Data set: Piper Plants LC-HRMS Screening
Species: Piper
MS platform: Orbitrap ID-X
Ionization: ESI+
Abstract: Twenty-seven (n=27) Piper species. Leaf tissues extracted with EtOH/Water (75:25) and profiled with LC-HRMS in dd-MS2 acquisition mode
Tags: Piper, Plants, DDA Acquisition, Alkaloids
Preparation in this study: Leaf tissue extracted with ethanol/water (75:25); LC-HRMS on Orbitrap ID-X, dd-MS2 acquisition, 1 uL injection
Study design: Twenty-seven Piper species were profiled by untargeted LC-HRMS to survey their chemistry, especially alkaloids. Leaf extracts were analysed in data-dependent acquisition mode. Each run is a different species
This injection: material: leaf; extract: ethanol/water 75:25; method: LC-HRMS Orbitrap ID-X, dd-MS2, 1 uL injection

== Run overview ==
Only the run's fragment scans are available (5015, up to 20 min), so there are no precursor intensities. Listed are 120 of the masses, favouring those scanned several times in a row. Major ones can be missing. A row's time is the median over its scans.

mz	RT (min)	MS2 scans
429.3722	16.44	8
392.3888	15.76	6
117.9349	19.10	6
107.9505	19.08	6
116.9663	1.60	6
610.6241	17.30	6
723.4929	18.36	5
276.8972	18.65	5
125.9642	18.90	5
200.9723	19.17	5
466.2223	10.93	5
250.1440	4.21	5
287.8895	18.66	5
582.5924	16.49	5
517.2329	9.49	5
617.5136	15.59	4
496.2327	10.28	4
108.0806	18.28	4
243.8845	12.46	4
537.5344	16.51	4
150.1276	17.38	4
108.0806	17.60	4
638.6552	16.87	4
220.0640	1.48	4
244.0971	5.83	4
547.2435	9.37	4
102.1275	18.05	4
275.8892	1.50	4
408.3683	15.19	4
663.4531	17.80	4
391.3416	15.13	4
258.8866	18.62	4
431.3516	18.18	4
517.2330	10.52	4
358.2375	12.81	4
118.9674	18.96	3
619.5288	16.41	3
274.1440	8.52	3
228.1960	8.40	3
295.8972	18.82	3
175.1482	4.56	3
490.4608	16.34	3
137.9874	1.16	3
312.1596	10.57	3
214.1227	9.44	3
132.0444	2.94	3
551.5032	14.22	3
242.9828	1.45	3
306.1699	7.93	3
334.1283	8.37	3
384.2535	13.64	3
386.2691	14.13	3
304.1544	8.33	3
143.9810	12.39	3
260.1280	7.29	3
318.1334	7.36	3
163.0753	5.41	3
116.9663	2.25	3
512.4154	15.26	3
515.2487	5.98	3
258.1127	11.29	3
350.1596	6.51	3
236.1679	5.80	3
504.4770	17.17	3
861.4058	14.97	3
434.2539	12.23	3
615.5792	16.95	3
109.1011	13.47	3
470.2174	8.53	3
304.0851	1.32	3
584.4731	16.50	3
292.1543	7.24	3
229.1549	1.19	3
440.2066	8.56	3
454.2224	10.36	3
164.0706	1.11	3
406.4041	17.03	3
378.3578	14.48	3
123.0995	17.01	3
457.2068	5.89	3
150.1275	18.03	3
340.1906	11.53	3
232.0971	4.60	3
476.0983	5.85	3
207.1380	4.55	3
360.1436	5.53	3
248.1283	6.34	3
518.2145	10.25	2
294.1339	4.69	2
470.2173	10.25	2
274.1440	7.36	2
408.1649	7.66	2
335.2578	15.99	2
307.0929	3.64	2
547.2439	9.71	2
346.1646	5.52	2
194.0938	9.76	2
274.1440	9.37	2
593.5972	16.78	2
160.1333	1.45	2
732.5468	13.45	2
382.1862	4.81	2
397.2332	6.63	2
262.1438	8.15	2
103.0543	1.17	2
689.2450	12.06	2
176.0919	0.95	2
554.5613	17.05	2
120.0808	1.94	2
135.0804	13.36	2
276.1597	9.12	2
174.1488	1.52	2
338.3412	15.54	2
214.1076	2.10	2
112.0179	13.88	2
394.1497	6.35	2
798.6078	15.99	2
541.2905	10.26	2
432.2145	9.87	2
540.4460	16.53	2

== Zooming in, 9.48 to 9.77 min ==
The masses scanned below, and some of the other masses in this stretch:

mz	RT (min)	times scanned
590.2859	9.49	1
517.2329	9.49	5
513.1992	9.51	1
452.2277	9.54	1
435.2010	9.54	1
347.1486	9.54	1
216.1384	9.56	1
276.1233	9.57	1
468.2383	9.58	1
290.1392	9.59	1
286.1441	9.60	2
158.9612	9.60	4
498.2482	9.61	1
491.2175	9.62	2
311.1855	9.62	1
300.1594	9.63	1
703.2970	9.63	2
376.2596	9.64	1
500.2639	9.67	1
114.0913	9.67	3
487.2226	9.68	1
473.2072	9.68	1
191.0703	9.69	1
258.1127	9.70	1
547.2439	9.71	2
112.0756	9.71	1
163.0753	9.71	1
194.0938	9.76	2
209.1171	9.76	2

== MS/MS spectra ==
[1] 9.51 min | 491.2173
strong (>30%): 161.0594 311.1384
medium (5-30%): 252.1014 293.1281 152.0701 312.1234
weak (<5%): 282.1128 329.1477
Tentative composition C28H31N2O6+.
Peak assignments: 152.0701 C8H10NO2+ | 161.0594 C10H9O2+ | 252.1014 C16H14NO2+ | 282.1128 C17H16NO3+ | 293.1281 C18H17N2O2+ | 311.1384 C18H19N2O3+ | 312.1234 C18H18NO4+

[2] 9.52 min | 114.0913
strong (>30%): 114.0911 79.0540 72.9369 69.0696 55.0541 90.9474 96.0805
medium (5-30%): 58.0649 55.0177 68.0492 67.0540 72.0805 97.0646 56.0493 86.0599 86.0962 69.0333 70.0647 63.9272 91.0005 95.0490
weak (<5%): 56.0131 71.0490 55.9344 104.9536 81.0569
C6H12NO+; most likely C6H11NO as [M+H]+. No structure assigned.
Structure candidates, most likely first: Caprolactam, OC1=NCCCCC1 as [M+H]+ (0.12) | Aminocaproic acid, NCCCCCC(=O)O as [M+H-H2O]+ (0.04) | Leucine, CC(C)CC(N)C(=O)O as [M+H-H2O]+ (0.04) | 3-iminohexan-2-one, CCCC(=N)C(C)=O as [M+H]+ (0.03) | other (0.77)
Peak assignments: 55.0177 C3H3O+ loss of C3H9N | 55.0541 C4H7+ loss of C2H5NO | 56.0131 C2H2NO+ loss of C4H10 | 56.0493 C3H6N+ loss of C3H6O | 58.0649 C3H8N+ loss of C3H4O | 67.0540 C5H7+ loss of CH5NO | 68.0492 C4H6N+ loss of C2H6O | 69.0333 C4H5O+ loss of C2H7N | 69.0696 C5H9+ loss of CH3NO | 70.0647 C4H8N+ loss of C2H4O | 71.0490 C4H7O+ loss of C2H5N | 72.0805 C4H10N+ loss of C2H2O | 79.0540 C6H7+ loss of H2O + NH3 | 86.0599 C4H8NO+ loss of C2H4 | 86.0962 C5H12N+ loss of CO | 96.0805 C6H10N+ loss of H2O | 97.0646 C6H9O+ loss of NH3 | 114.0911 precursor

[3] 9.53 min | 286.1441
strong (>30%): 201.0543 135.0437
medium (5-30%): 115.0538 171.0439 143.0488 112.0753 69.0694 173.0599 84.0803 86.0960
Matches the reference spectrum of Piperine. Formula C17H19NO3, ion [M+H]+, structure O=C(C=CC=Cc1ccc2c(c1)OCO2)N1CCCCC1.
Peak assignments: 69.0694 C5H9+ | 84.0803 C5H10N+ tetrahydropyridinium (piperidine type) | 86.0960 C5H12N+ (*N1CCCCC1) | 112.0753 C6H10NO+ (*C(=O)N1CCCCC1) | 115.0538 C9H7+ | 135.0437 C8H7O2+ | 143.0488 C10H7O+ | 171.0439 C11H7O2+ | 173.0599 C11H9O2+ (*C=CC=Cc1ccc2c(c1)OCO2) | 201.0543 C12H9O3+ (*C(=O)C=CC=Cc1ccc2c(c1)OCO2)

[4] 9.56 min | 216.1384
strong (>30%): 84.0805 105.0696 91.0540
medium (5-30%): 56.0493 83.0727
C14H18NO+; most likely C14H17NO as [M+H]+. No structure assigned.
Structure candidates for C14H17NO [M+H]+, most likely first: N-pent-4-ynyl-3-phenylpropanamide, C#CCCCNC(=O)CCc1ccccc1 (0.11) | O=C(CCc1ccccc1)N1C=CCCC1 (in silico) (0.11) | other (0.78)
Peak assignments: 56.0493 C3H6N+ | 84.0805 C5H10N+ | 91.0540 C7H7+ | 105.0696 C8H9+

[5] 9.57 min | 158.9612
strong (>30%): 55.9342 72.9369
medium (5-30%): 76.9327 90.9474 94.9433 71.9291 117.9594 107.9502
Reads as inorganic or metal-containing ion.

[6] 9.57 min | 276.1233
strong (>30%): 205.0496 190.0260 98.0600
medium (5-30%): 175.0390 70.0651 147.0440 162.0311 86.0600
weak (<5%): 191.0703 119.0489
Composition C15H18NO4+; not identified further.
Peak assignments: 70.0651 C4H8N+ | 86.0600 C4H8NO+ | 98.0600 C5H8NO+ | 119.0489 C8H7O+ | 147.0440 C9H7O2+ | 175.0390 C10H7O3+ | 190.0260 C10H6O4+• | 191.0703 C11H11O3+ loss of C4H7NO | 205.0496 C11H9O4+ loss of C4H9N

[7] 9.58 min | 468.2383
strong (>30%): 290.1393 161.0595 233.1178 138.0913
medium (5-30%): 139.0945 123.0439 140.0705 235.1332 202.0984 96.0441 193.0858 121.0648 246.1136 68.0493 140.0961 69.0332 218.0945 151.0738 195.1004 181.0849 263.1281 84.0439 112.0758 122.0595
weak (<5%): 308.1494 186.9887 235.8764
Tentative composition C27H34NO6+.
Peak assignments: 68.0493 C4H6N+ | 69.0332 C4H5O+ | 84.0439 C4H6NO+ | 96.0441 C5H6NO+ | 112.0758 C6H10NO+ | 121.0648 C8H9O+ | 122.0595 C7H8NO+ | 123.0439 C7H7O2+ | 138.0913 C8H12NO+ | 140.0705 C7H10NO2+ | 161.0595 C10H9O2+ | 181.0849 C10H13O3+ | 193.0858 C11H13O3+ | 195.1004 C11H15O3+ | 202.0984 C13H14O2+• | 235.1332 C14H19O3+ | 263.1281 C15H19O4+ | 290.1393 C16H20NO4+ | 308.1494 C16H22NO5+

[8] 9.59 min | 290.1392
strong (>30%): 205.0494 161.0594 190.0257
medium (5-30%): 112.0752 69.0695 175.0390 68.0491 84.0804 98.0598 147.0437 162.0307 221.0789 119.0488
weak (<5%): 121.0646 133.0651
Composition C16H20NO4+; not identified further.
Peak assignments: 68.0491 C4H6N+ | 69.0695 C5H9+ | 84.0804 C5H10N+ | 98.0598 C5H8NO+ | 112.0752 C6H10NO+ | 119.0488 C8H7O+ | 121.0646 C8H9O+ | 133.0651 C9H9O+ | 147.0437 C9H7O2+ | 161.0594 C10H9O2+ | 175.0390 C10H7O3+ | 190.0257 C10H6O4+• | 205.0494 C11H9O4+ loss of C5H11N

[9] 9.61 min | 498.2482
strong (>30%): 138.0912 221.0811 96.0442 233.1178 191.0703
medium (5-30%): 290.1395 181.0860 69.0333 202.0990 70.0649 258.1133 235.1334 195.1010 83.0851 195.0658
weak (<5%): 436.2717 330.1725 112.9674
Small ions: 138.0912 C8H12NO+, 96.0442 C5H6NO+, 83.0851 C6H11+, 70.0649 C4H8N+, 69.0333 C4H5O+.

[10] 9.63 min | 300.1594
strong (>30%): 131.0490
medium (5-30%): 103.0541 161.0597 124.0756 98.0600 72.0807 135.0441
C18H22NO3+; most likely C18H21NO3 as [M+H]+. No structure assigned. Likely class: Benzodioxoles.
Peak assignments: 72.0807 C4H10N+ | 98.0600 C5H8NO+ | 103.0541 C8H7+ | 124.0756 C7H10NO+ | 131.0490 C9H7O+ | 135.0441 C8H7O2+ | 161.0597 C10H9O2+

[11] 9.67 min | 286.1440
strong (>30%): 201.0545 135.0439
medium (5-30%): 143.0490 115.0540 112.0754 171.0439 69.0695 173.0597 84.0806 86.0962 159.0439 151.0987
Level 2: Piperine | C17H19NO3 | [M+H]+ | O=C(C=CC=Cc1ccc2c(c1)OCO2)N1CCCCC1.
Peak assignments: 69.0695 C5H9+ | 84.0806 C5H10N+ tetrahydropyridinium (piperidine type) | 86.0962 C5H12N+ (*N1CCCCC1) | 112.0754 C6H10NO+ (*C(=O)N1CCCCC1) | 115.0540 C9H7+ | 135.0439 C8H7O2+ | 143.0490 C10H7O+ | 159.0439 C10H7O2+ | 171.0439 C11H7O2+ | 173.0597 C11H9O2+ (*C=CC=Cc1ccc2c(c1)OCO2) | 201.0545 C12H9O3+ (*C(=O)C=CC=Cc1ccc2c(c1)OCO2)

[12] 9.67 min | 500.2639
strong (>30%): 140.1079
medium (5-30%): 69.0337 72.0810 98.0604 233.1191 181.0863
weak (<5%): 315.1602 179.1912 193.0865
Small ions: 98.0604 C5H8NO+, 72.0810 C4H10N+, 69.0337 C4H5O+.

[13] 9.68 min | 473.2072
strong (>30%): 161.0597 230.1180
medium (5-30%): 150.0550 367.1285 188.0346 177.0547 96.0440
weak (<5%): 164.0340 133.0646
Tentative composition C28H29N2O5+.
Peak assignments: 96.0440 C5H6NO+ | 133.0646 C9H9O+ | 150.0550 C8H8NO2+ | 161.0597 C10H9O2+ | 164.0340 C8H6NO3+ | 177.0547 C10H9O3+ | 188.0346 C10H6NO3+ | 230.1180 C14H16NO2+ | 367.1285 C20H19N2O5+

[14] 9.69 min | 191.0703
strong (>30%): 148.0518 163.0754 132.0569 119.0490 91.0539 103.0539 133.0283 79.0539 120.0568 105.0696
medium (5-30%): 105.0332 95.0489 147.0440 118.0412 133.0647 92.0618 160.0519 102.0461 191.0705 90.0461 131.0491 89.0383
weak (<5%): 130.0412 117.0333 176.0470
Composition C11H11O3+; not identified further.
Peak assignments: 79.0539 C6H7+ | 89.0383 C7H5+ | 91.0539 C7H7+ | 92.0618 C7H8+• | 95.0489 C6H7O+ loss of C5H4O2 | 102.0461 C8H6+• | 103.0539 C8H7+ loss of C3H4O3 | 105.0332 C7H5O+ loss of C4H6O2 | 105.0696 C8H9+ loss of C3H2O3 | 117.0333 C8H5O+ loss of C3H6O2 | 118.0412 C8H6O+• | 119.0490 C8H7O+ loss of C3H4O2 | 120.0568 C8H8O+• | 131.0491 C9H7O+ loss of C2H4O2 | 132.0569 C9H8O+• | 133.0283 C8H5O2+ loss of C3H6O | 133.0647 C9H9O+ loss of C2H2O2 | 147.0440 C9H7O2+ loss of C2H4O | 148.0518 C9H8O2+• | 160.0519 C10H8O2+• | 163.0754 C10H11O2+ loss of CO | 191.0705 precursor

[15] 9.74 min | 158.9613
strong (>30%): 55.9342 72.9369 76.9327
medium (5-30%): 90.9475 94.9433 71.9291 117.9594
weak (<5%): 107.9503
Reads as inorganic or metal-containing ion.

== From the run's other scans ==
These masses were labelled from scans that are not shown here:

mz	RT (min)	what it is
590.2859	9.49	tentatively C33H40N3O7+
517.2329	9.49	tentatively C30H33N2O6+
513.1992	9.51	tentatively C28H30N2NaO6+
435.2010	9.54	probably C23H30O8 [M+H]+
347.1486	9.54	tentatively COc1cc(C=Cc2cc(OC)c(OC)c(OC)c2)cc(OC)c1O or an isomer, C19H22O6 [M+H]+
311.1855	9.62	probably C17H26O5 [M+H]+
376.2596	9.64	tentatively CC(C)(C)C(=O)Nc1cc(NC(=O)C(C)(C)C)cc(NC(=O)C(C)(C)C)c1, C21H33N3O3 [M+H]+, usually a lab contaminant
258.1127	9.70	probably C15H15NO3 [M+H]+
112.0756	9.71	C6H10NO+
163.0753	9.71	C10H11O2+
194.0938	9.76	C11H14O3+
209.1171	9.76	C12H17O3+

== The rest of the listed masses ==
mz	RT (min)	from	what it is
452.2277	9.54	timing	probably [M+NH4]+ of the molecule that gives 435.2010 (C23H30O8)
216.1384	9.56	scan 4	probably C14H17NO [M+H]+
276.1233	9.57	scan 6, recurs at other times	C15H18NO4+ (perhaps background, or a peak's tail)
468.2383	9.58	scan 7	tentatively C27H34NO6+
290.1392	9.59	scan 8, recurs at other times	C16H20NO4+ (perhaps background, or a peak's tail)
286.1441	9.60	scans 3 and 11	putatively Piperine, C17H19NO3 [M+H]+
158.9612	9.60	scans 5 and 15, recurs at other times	probably an inorganic or metal-containing ion (perhaps background, or a peak's tail)
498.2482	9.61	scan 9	unknown
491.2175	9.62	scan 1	tentatively C28H31N2O6+
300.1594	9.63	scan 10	probably C18H21NO3 [M+H]+
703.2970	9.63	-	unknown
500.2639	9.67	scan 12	unknown
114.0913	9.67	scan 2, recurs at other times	probably C6H11NO [M+H]+ (perhaps background, or a peak's tail)
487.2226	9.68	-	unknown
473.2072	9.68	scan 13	tentatively C28H29N2O5+
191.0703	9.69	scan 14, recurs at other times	C11H11O3+ (perhaps background, or a peak's tail)
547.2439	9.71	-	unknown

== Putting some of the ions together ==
- At 9.54 min, 2 masses probably come from one molecule, C23H30O8: 435.2010 [M+H]+ and 452.2277 [M+NH4]+.